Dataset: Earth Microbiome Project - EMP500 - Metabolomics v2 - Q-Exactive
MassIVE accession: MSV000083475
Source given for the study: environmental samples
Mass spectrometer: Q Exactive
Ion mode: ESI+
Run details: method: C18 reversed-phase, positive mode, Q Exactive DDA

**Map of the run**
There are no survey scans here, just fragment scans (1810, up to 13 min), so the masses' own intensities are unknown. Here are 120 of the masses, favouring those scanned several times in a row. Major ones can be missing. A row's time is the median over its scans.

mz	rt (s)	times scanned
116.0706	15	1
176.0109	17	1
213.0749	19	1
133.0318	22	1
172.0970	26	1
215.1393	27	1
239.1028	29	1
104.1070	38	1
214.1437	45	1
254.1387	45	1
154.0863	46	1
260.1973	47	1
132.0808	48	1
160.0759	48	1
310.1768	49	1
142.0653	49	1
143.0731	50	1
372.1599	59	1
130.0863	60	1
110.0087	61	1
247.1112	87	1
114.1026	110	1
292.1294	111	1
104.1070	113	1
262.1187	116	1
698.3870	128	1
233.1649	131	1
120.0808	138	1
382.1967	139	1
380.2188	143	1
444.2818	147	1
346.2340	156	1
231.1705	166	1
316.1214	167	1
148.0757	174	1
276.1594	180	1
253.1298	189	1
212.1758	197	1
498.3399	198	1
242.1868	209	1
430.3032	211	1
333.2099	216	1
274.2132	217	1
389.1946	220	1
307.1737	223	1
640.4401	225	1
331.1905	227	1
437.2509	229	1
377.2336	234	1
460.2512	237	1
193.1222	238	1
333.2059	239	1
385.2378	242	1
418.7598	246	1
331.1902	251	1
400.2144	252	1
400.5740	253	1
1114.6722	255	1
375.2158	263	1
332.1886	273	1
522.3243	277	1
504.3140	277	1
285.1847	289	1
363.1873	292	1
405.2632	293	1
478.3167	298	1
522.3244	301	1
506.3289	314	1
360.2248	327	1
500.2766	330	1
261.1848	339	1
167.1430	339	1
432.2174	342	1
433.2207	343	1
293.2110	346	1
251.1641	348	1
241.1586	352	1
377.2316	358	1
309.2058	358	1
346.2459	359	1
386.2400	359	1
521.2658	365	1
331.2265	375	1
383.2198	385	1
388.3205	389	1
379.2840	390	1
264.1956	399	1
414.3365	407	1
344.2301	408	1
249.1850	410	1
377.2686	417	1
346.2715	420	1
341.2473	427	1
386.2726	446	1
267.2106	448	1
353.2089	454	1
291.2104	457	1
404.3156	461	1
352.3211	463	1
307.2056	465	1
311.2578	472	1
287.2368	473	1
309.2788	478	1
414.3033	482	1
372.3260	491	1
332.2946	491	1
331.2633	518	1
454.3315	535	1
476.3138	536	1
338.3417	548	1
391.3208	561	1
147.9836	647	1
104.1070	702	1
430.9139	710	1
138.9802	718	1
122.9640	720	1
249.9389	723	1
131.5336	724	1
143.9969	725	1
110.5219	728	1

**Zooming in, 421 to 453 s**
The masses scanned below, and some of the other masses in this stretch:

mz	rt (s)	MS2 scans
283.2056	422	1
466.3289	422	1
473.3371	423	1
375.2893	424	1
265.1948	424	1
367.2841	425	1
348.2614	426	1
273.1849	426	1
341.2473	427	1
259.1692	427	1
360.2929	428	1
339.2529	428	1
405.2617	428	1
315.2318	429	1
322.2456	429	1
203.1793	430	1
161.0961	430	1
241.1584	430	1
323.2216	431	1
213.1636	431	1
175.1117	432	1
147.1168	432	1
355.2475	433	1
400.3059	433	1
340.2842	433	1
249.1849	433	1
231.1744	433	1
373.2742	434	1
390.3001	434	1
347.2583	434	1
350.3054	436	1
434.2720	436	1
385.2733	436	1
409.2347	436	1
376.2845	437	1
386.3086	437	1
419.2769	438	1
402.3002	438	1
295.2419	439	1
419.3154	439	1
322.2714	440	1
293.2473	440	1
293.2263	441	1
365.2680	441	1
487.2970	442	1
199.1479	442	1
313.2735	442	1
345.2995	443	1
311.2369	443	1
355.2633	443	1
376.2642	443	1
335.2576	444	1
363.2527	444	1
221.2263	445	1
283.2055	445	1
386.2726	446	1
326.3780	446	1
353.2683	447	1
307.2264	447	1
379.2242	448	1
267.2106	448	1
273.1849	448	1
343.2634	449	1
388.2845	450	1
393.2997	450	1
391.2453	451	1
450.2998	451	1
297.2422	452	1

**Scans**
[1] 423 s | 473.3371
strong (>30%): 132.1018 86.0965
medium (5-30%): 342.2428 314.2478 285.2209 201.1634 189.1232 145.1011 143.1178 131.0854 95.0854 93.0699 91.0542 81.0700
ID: Ion C28H45N2O4+, likely [M+H]+ of C28H44N2O4; structure open. Confidence 0.82. Likely class: Carboxylic acids and derivatives.
Peaks: 81.0700 C6H9+; 86.0965 C5H12N+; 91.0542 C7H7+; 93.0699 C7H9+; 95.0854 C7H11+; 131.0854 C10H11+; 132.1018 C6H14NO2+; 143.1178 C7H15N2O+; 145.1011 C11H13+; 189.1232 C8H17N2O3+; 201.1634 C15H21+; 285.2209 C20H29O+; 314.2478 C21H32NO+; 342.2428 C22H32NO2+

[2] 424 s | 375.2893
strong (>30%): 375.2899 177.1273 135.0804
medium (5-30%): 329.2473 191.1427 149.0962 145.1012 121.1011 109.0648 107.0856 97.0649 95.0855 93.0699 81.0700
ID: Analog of 5-(1,2,4a,5-tetramethyl-7-oxo-3,4,8,8a-tetrahydro-2H-naphthalen-1-yl)-3-methylpentanoic acid (CC1=CC(=O)CC2C1(C)CCC(C)C2(C)CCC(C)CC(=O)O); mass difference +54.0470, +C4H6. (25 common, 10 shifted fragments) That gives C24H38O3 ([M+H]+). The scaffold is a hypothesis.
Peaks: 81.0700 C6H9+; 93.0699 C7H9+; 95.0855 C7H11+; 97.0649 C6H9O+; 107.0856 C8H11+; 109.0648 C7H9O+; 121.1011 C9H13+; 135.0804 C9H11O+; 145.1012 C11H13+; 149.0962 C10H13O+; 177.1273 C12H17O+; 191.1427 C13H19O+; 375.2899 precursor

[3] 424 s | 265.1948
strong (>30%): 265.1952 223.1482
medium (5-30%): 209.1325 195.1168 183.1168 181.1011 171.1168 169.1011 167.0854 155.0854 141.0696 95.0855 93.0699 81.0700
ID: Ion formula C20H25+; adduct and structure open. Confidence 0.99.
Peaks: 81.0700 C6H9+; 93.0699 C7H9+; 95.0855 C7H11+; 141.0696 C11H9+; 155.0854 C12H11+; 167.0854 C13H11+; 169.1011 C13H13+; 171.1168 C13H15+; 181.1011 C14H13+; 183.1168 C14H15+; 195.1168 C15H15+; 209.1325 C16H17+; 223.1482 C17H19+; 265.1952 precursor

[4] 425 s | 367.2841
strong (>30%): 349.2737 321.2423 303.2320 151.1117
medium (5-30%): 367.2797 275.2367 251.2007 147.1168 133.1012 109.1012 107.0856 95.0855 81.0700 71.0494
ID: Ion formula C22H39O4+; adduct and structure open. Confidence 0.98.
Peaks: 71.0494 C4H7O+; 81.0700 C6H9+; 95.0855 C7H11+; 107.0856 C8H11+; 109.1012 C8H13+; 133.1012 C10H13+; 147.1168 C11H15+; 151.1117 C10H15O+; 251.2007 C16H27O2+; 275.2367 C19H31O+; 303.2320 C20H31O2+; 321.2423 C20H33O3+; 349.2737 C22H37O3+

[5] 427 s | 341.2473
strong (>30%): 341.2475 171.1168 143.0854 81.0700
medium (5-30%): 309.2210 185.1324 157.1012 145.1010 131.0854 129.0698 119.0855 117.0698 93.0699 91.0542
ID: Ion formula C23H33O2+; adduct and structure open. Confidence 1.00.
Peaks: 81.0700 C6H9+; 91.0542 C7H7+; 93.0699 C7H9+; 117.0698 C9H9+; 119.0855 C9H11+; 129.0698 C10H9+; 131.0854 C10H11+; 143.0854 C11H11+; 145.1010 C11H13+; 157.1012 C12H13+; 171.1168 C13H15+; 185.1324 C14H17+; 309.2210 C22H29O+; 341.2475 precursor

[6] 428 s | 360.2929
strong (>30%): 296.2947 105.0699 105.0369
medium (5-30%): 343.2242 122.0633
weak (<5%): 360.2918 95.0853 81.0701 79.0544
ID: Ion C20H42NO2S+, likely [M+H]+ of C20H41NO2S; structure open. Confidence 0.91.
Structure candidates for C20H41NO2S [M+H]+, most likely first: 0.14 CCCCCCCCCCCCCCCC(=O)NCCCS(C)=O (in silico); 0.86 something else
Peaks: 105.0369 C4H9OS+; 105.0699 C8H9+; 122.0633 C4H12NOS+; 296.2947 C19H38NO+; 360.2918 precursor

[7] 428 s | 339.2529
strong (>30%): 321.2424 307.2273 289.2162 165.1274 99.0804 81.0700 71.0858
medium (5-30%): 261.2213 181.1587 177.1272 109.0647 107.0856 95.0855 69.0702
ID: Ion C20H35O4+, likely [M+H]+ of C20H34O4; structure open. Confidence 0.98.
Peaks: 69.0702 C5H9+; 71.0858 C5H11+; 81.0700 C6H9+; 95.0855 C7H11+; 99.0804 C6H11O+; 107.0856 C8H11+; 109.0647 C7H9O+; 165.1274 C11H17O+; 177.1272 C12H17O+; 181.1587 C12H21O+; 261.2213 C18H29O+; 289.2162 C19H29O2+; 307.2273 C19H31O3+; 321.2424 C20H33O3+

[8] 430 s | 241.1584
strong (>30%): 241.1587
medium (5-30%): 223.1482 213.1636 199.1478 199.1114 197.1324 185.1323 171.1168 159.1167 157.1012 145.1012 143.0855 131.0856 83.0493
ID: Ion formula C17H21O+; adduct and structure open. Confidence 1.00.
Peaks: 83.0493 C5H7O+; 131.0856 C10H11+; 143.0855 C11H11+; 145.1012 C11H13+; 157.1012 C12H13+; 159.1167 C12H15+; 171.1168 C13H15+; 185.1323 C14H17+; 197.1324 C15H17+; 199.1114 C14H15O+; 199.1478 C15H19+; 213.1636 C16H21+; 223.1482 C17H19+; 241.1587 precursor

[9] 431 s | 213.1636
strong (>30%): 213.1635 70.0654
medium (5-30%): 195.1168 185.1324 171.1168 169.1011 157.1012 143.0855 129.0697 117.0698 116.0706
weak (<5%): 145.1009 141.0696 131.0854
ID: Neutral losses: C2H4 to 185.1324, C3H6 to 171.1168, C4H8 to 157.1012. Low-mass fragments fit 171.1168 C13H15+, 169.1011 C13H13+, 157.1012 C12H13+, 143.0855 C11H11+, 129.0697 C10H9+, 117.0698 C9H9+. Formula: undetermined. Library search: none.

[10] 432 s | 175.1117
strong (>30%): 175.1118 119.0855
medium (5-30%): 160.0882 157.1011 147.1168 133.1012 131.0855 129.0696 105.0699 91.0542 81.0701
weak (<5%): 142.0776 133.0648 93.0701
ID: Ion formula C12H15O+; adduct and structure open. Confidence 1.00.
Peaks: 81.0701 C6H9+; 91.0542 C7H7+; 93.0701 C7H9+; 105.0699 C8H9+; 119.0855 C9H11+; 129.0696 C10H9+; 131.0855 C10H11+; 133.0648 C9H9O+; 133.1012 C10H13+; 142.0776 C11H10+•; 147.1168 C11H15+; 157.1011 C12H13+; 160.0882 C11H12O+•; 175.1118 precursor

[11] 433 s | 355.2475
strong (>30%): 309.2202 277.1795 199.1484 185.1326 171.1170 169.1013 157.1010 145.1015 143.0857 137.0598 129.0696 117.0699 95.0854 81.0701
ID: Ion C20H35O5+, likely [M+H]+ of C20H34O5; structure open. Confidence 0.84.
Structure candidates for C20H34O5 [M+H]+, most likely first: 0.19 alprostadil, CCCCCC(O)C=CC1C(O)CC(=O)C1CCCCCCC(=O)O; 0.03 5-F2c-IsoP, CCCCCC=CCC1C(O)CC(O)C1C=CC(O)CCCC(=O)O; 0.78 something else
Peaks: 81.0701 C6H9+; 95.0854 C7H11+; 117.0699 C9H9+; 129.0696 C10H9+; 137.0598 C8H9O2+; 143.0857 C11H11+; 145.1015 C11H13+; 157.1010 C12H13+; 169.1013 C13H13+; 171.1170 C13H15+; 185.1326 C14H17+; 277.1795 C17H25O3+

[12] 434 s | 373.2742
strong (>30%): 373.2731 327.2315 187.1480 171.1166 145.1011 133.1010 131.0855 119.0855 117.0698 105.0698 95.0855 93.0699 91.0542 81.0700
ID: Ion formula C24H37O3+; adduct and structure open. Confidence 1.00.
Peaks: 81.0700 C6H9+; 91.0542 C7H7+; 93.0699 C7H9+; 95.0855 C7H11+; 105.0698 C8H9+; 117.0698 C9H9+; 119.0855 C9H11+; 131.0855 C10H11+; 133.1010 C10H13+; 145.1011 C11H13+; 171.1166 C13H15+; 187.1480 C14H19+; 327.2315 C22H31O2+; 373.2731 precursor

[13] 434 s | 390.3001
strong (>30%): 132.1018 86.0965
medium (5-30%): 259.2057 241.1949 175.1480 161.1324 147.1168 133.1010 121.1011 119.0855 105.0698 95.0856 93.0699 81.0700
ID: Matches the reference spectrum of FA 18:4 amide of leucine: C24H39NO3, ion [M+H]+.
Peaks: 81.0700 C6H9+; 86.0965 C5H12N+; 93.0699 C7H9+; 95.0856 C7H11+; 105.0698 C8H9+; 119.0855 C9H11+; 121.1011 C9H13+; 132.1018 C6H14NO2+; 133.1010 C10H13+; 147.1168 C11H15+; 161.1324 C12H17+; 175.1480 C13H19+; 241.1949 C18H25+; 259.2057 C18H27O+

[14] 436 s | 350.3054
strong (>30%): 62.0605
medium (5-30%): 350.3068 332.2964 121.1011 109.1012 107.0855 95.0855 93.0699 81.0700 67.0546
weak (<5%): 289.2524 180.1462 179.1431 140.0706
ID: NAE 20:3, C22H39NO2, [M+H]+; N-acylethanolamine by its class-specific fragments.
Peaks: 62.0605 C2H8NO+; 67.0546 C5H7+; 81.0700 C6H9+; 93.0699 C7H9+; 95.0855 C7H11+; 107.0855 C8H11+; 109.1012 C8H13+; 121.1011 C9H13+; 140.0706 C7H10NO2+; 179.1431 C12H19O+; 289.2524 C20H33O+; 350.3068 precursor

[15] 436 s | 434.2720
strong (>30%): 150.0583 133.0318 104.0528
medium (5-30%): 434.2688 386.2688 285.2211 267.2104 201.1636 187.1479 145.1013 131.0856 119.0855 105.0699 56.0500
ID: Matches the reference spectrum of FA 20:5 amide of methionine: C25H39NO3S, ion [M+H]+. Compound class: N-acyl amide.
Peaks: 104.0528 C4H10NS+; 105.0699 C8H9+; 119.0855 C9H11+; 131.0856 C10H11+; 133.0318 C5H9O2S+; 145.1013 C11H13+; 150.0583 C5H12NO2S+; 187.1479 C14H19+; 201.1636 C15H21+; 267.2104 C20H27+; 285.2211 C20H29O+; 386.2688 C24H36NO3+; 434.2688 precursor

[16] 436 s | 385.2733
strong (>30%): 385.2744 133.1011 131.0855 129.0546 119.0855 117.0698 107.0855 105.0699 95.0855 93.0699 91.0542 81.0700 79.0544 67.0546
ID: Ion formula C25H37O3+; adduct and structure open. Confidence 0.99.
Peaks: 67.0546 C5H7+; 79.0544 C6H7+; 81.0700 C6H9+; 91.0542 C7H7+; 93.0699 C7H9+; 95.0855 C7H11+; 105.0699 C8H9+; 107.0855 C8H11+; 117.0698 C9H9+; 119.0855 C9H11+; 129.0546 C6H9O3+; 131.0855 C10H11+; 133.1011 C10H13+; 385.2744 precursor

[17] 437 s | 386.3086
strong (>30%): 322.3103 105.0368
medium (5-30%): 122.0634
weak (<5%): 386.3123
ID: Ion C22H44NO2S+, likely [M+H]+ of C22H43NO2S; structure open. Confidence 0.80.
Structure candidates for C22H43NO2S [M+H]+, most likely first: 0.19 CCCCCCCCC=CCCCCCCCC(=O)NCCCS(C)=O (in silico); 0.81 something else
Peaks: 105.0368 C4H9OS+; 122.0634 C4H12NOS+; 322.3103 C21H40NO+; 386.3123 precursor

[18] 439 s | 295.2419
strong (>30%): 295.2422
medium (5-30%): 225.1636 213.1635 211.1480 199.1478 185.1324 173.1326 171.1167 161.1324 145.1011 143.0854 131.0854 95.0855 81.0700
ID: Ion formula C22H31+; adduct and structure open. Confidence 0.92.
Peaks: 81.0700 C6H9+; 95.0855 C7H11+; 131.0854 C10H11+; 143.0854 C11H11+; 145.1011 C11H13+; 161.1324 C12H17+; 171.1167 C13H15+; 173.1326 C13H17+; 185.1324 C14H17+; 199.1478 C15H19+; 211.1480 C16H19+; 213.1635 C16H21+; 225.1636 C17H21+; 295.2422 precursor

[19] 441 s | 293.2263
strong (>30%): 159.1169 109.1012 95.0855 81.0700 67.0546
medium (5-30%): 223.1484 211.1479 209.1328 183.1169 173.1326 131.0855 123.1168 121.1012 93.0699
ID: Ion formula C22H29+; adduct and structure open. Confidence 0.95.
Peaks: 67.0546 C5H7+; 81.0700 C6H9+; 93.0699 C7H9+; 95.0855 C7H11+; 109.1012 C8H13+; 121.1012 C9H13+; 123.1168 C9H15+; 131.0855 C10H11+; 159.1169 C12H15+; 173.1326 C13H17+; 183.1169 C14H15+; 209.1328 C16H17+; 211.1479 C16H19+; 223.1484 C17H19+

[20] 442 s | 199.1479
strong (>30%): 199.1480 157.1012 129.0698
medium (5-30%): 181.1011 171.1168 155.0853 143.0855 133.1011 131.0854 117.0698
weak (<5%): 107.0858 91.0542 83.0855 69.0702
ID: Ion formula C15H19+; adduct and structure open. Confidence 1.00.
Peaks: 69.0702 C5H9+; 83.0855 C6H11+; 91.0542 C7H7+; 107.0858 C8H11+; 117.0698 C9H9+; 129.0698 C10H9+; 131.0854 C10H11+; 133.1011 C10H13+; 143.0855 C11H11+; 155.0853 C12H11+; 157.1012 C12H13+; 171.1168 C13H15+; 199.1480 precursor

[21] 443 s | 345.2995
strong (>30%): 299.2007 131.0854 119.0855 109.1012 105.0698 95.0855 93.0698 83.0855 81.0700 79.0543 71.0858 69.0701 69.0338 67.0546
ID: Ion C20H41O4+, likely [M+H]+ of C20H40O4; structure open. A better scan would help confirm this. Confidence 0.71.
Peaks: 67.0546 C5H7+; 69.0338 C4H5O+; 69.0701 C5H9+; 71.0858 C5H11+; 79.0543 C6H7+; 81.0700 C6H9+; 83.0855 C6H11+; 93.0698 C7H9+; 95.0855 C7H11+; 105.0698 C8H9+; 109.1012 C8H13+; 119.0855 C9H11+; 131.0854 C10H11+

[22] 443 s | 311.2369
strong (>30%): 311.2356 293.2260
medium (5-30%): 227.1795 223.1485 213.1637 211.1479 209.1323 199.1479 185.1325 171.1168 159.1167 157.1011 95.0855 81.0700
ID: Tentatively the lipid FA 22:6 (C22H32O2, [M+H-H2O]+). Confidence 0.62.
Peaks: 81.0700 C6H9+; 95.0855 C7H11+; 157.1011 C12H13+; 159.1167 C12H15+; 171.1168 C13H15+; 185.1325 C14H17+; 199.1479 C15H19+; 209.1323 C16H17+; 211.1479 C16H19+; 213.1637 C16H21+; 223.1485 C17H19+; 227.1795 C17H23+; 293.2260 C22H29+; 311.2356 precursor

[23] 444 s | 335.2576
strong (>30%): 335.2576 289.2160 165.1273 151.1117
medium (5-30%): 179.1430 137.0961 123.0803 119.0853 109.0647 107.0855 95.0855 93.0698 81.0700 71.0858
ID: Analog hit: FA 18:4 ethyl ester | [M+H]+ | delta +30.0106 | +CH2O. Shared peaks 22, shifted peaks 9. Likely C21H34O3, observed as [M+H]+. The link is tentative.
Peaks: 81.0700 C6H9+; 93.0698 C7H9+; 95.0855 C7H11+; 107.0855 C8H11+; 109.0647 C7H9O+; 119.0853 C9H11+; 123.0803 C8H11O+; 137.0961 C9H13O+; 151.1117 C10H15O+; 165.1273 C11H17O+; 179.1430 C12H19O+; 289.2160 C19H29O2+; 335.2576 precursor

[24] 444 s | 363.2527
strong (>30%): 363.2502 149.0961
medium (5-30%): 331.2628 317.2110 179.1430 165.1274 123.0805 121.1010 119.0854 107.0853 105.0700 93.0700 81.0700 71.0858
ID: Ion formula C22H35O4+; adduct and structure open. Confidence 0.99.
Peaks: 71.0858 C5H11+; 81.0700 C6H9+; 93.0700 C7H9+; 105.0700 C8H9+; 107.0853 C8H11+; 119.0854 C9H11+; 121.1010 C9H13+; 123.0805 C8H11O+; 149.0961 C10H13O+; 165.1274 C11H17O+; 179.1430 C12H19O+; 317.2110 C20H29O3+; 363.2502 precursor

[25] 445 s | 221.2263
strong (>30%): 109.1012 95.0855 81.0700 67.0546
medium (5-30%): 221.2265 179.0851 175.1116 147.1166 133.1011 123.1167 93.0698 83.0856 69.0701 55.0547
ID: Ion formula C16H29+; adduct and structure open. Confidence 1.00.
Peaks: 55.0547 C4H7+; 67.0546 C5H7+; 69.0701 C5H9+; 81.0700 C6H9+; 83.0856 C6H11+; 93.0698 C7H9+; 95.0855 C7H11+; 109.1012 C8H13+; 123.1167 C9H15+; 221.2265 precursor

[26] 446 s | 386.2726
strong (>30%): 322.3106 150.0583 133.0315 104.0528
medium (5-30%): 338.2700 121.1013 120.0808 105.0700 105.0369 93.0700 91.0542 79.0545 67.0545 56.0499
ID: Ion C21H40NO3S+, likely [M+H]+ of C21H39NO3S; structure open. Confidence 0.94. Likely class: Carboxylic acids and derivatives.
Peaks: 56.0499 C3H6N+; 67.0545 C5H7+; 79.0545 C6H7+; 91.0542 C7H7+; 93.0700 C7H9+; 104.0528 C4H10NS+; 105.0369 C4H9OS+; 105.0700 C8H9+; 120.0808 C8H10N+; 121.1013 C9H13+; 133.0315 C5H9O2S+; 150.0583 C5H12NO2S+; 322.3106 C21H40NO+; 338.2700 C20H36NO3+

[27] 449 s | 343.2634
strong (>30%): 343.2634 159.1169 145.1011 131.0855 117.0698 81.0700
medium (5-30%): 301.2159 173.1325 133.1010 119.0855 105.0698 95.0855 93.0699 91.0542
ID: Ion formula C23H35O2+; adduct and structure open. Confidence 1.00.
Peaks: 81.0700 C6H9+; 91.0542 C7H7+; 93.0699 C7H9+; 95.0855 C7H11+; 105.0698 C8H9+; 117.0698 C9H9+; 119.0855 C9H11+; 131.0855 C10H11+; 133.1010 C10H13+; 145.1011 C11H13+; 159.1169 C12H15+; 173.1325 C13H17+; 301.2159 C20H29O2+; 343.2634 precursor

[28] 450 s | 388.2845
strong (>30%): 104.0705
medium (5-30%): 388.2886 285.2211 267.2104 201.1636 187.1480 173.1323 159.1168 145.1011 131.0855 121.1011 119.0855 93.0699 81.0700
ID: Ion C24H38NO3+, likely [M+H]+ of C24H37NO3; structure open. Confidence 0.89. Likely class: Carboxylic acids and derivatives.
Peaks: 81.0700 C6H9+; 93.0699 C7H9+; 104.0705 C4H10NO2+; 119.0855 C9H11+; 121.1011 C9H13+; 131.0855 C10H11+; 145.1011 C11H13+; 159.1168 C12H15+; 173.1323 C13H17+; 187.1480 C14H19+; 201.1636 C15H21+; 267.2104 C20H27+; 285.2211 C20H29O+; 388.2886 precursor

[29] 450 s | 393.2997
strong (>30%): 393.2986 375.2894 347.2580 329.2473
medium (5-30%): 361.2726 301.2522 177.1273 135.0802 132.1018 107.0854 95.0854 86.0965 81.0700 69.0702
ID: The ion is best explained as C24H41O4+.
Peaks: 69.0702 C5H9+; 81.0700 C6H9+; 95.0854 C7H11+; 107.0854 C8H11+; 135.0802 C9H11O+; 177.1273 C12H17O+; 301.2522 C21H33O+; 329.2473 C22H33O2+; 347.2580 C22H35O3+; 361.2726 C23H37O3+; 375.2894 C24H39O3+; 393.2986 precursor

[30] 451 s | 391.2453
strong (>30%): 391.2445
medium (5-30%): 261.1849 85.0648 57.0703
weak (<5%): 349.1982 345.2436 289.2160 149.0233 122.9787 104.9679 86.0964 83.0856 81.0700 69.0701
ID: Ion formula probably C21H36NaO5+. Confidence 0.54.
Peaks: 57.0703 C4H9+; 69.0701 C5H9+; 81.0700 C6H9+; 83.0856 C6H11+; 85.0648 C5H9O+; 149.0233 C8H5O3+; 261.1849 C17H25O2+; 289.2160 C19H29O2+; 349.1982 C18H30NaO5+; 391.2445 precursor

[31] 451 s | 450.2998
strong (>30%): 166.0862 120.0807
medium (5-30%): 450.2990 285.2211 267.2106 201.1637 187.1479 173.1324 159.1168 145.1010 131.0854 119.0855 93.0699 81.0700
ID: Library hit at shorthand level: FA 20:5 amide of phenylalanine | C29H39NO3 | [M+H]+.
Peaks: 81.0700 C6H9+; 93.0699 C7H9+; 119.0855 C9H11+; 120.0807 C8H10N+; 131.0854 C10H11+; 145.1010 C11H13+; 159.1168 C12H15+; 166.0862 C9H12NO2+; 173.1324 C13H17+; 187.1479 C14H19+; 201.1637 C15H21+; 267.2106 C20H27+; 285.2211 C20H29O+; 450.2990 precursor

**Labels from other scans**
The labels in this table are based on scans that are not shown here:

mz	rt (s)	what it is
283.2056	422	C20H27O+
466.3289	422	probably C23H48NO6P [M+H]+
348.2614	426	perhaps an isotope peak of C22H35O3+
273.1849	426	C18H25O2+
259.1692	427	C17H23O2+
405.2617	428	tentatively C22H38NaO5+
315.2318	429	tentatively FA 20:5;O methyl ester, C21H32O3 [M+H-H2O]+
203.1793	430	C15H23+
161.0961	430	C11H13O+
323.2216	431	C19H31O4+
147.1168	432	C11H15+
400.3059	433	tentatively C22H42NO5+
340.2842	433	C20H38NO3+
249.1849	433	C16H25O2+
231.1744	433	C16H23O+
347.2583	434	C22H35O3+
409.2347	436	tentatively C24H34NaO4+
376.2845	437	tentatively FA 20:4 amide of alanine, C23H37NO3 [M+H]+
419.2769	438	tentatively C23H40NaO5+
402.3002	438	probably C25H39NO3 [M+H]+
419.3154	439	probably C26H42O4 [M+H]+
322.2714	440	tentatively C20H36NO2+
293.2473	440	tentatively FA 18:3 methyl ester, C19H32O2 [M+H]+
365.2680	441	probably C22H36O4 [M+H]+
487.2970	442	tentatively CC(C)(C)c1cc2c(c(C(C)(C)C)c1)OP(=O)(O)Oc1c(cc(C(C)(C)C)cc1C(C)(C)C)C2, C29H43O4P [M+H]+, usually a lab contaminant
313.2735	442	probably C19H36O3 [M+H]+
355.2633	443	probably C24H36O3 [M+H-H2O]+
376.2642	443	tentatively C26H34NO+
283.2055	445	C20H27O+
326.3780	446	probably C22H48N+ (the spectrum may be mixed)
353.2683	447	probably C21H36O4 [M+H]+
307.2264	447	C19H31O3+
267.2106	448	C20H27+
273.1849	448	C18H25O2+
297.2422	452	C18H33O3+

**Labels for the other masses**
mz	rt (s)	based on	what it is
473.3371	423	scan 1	probably C28H44N2O4 [M+H]+
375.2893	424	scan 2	probably C24H38O3 [M+H]+
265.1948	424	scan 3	C20H25+
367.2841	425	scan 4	C22H39O4+
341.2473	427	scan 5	C23H33O2+
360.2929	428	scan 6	probably C20H41NO2S [M+H]+
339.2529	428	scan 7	probably C20H34O4 [M+H]+
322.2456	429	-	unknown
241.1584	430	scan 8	C17H21O+
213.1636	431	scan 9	unknown
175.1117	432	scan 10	C12H15O+
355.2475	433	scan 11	probably C20H34O5 [M+H]+
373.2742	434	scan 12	C24H37O3+
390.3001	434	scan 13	putatively FA 18:4 amide of leucine, C24H39NO3 [M+H]+
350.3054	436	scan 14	NAE 20:3, C22H39NO2 [M+H]+
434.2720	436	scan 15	putatively FA 20:5 amide of methionine, C25H39NO3S [M+H]+
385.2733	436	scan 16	C25H37O3+
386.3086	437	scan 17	probably C22H43NO2S [M+H]+
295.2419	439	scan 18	C22H31+
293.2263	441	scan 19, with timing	probably [M+H-2H2O]+ of the molecule that gives 311.2369 (tentatively FA 22:6)
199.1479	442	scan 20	C15H19+
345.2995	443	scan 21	probably C20H40O4 [M+H]+
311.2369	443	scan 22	tentatively FA 22:6, C22H32O2 [M+H-H2O]+
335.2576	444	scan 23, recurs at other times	probably C21H34O3 [M+H]+ (perhaps background, or a peak's tail)
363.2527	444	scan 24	C22H35O4+
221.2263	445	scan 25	C16H29+
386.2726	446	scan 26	probably C21H39NO3S [M+H]+
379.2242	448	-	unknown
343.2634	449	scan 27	C23H35O2+
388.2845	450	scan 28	probably C24H37NO3 [M+H]+
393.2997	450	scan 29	C24H41O4+
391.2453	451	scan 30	tentatively C21H36NaO5+
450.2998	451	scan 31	putatively FA 20:5 amide of phenylalanine, C29H39NO3 [M+H]+

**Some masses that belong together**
- At 443 s, 2 masses probably come from one molecule, tentatively FA 22:6 (C22H32O2): 311.2369 [M+H-H2O]+ and 293.2263 [M+H-2H2O]+.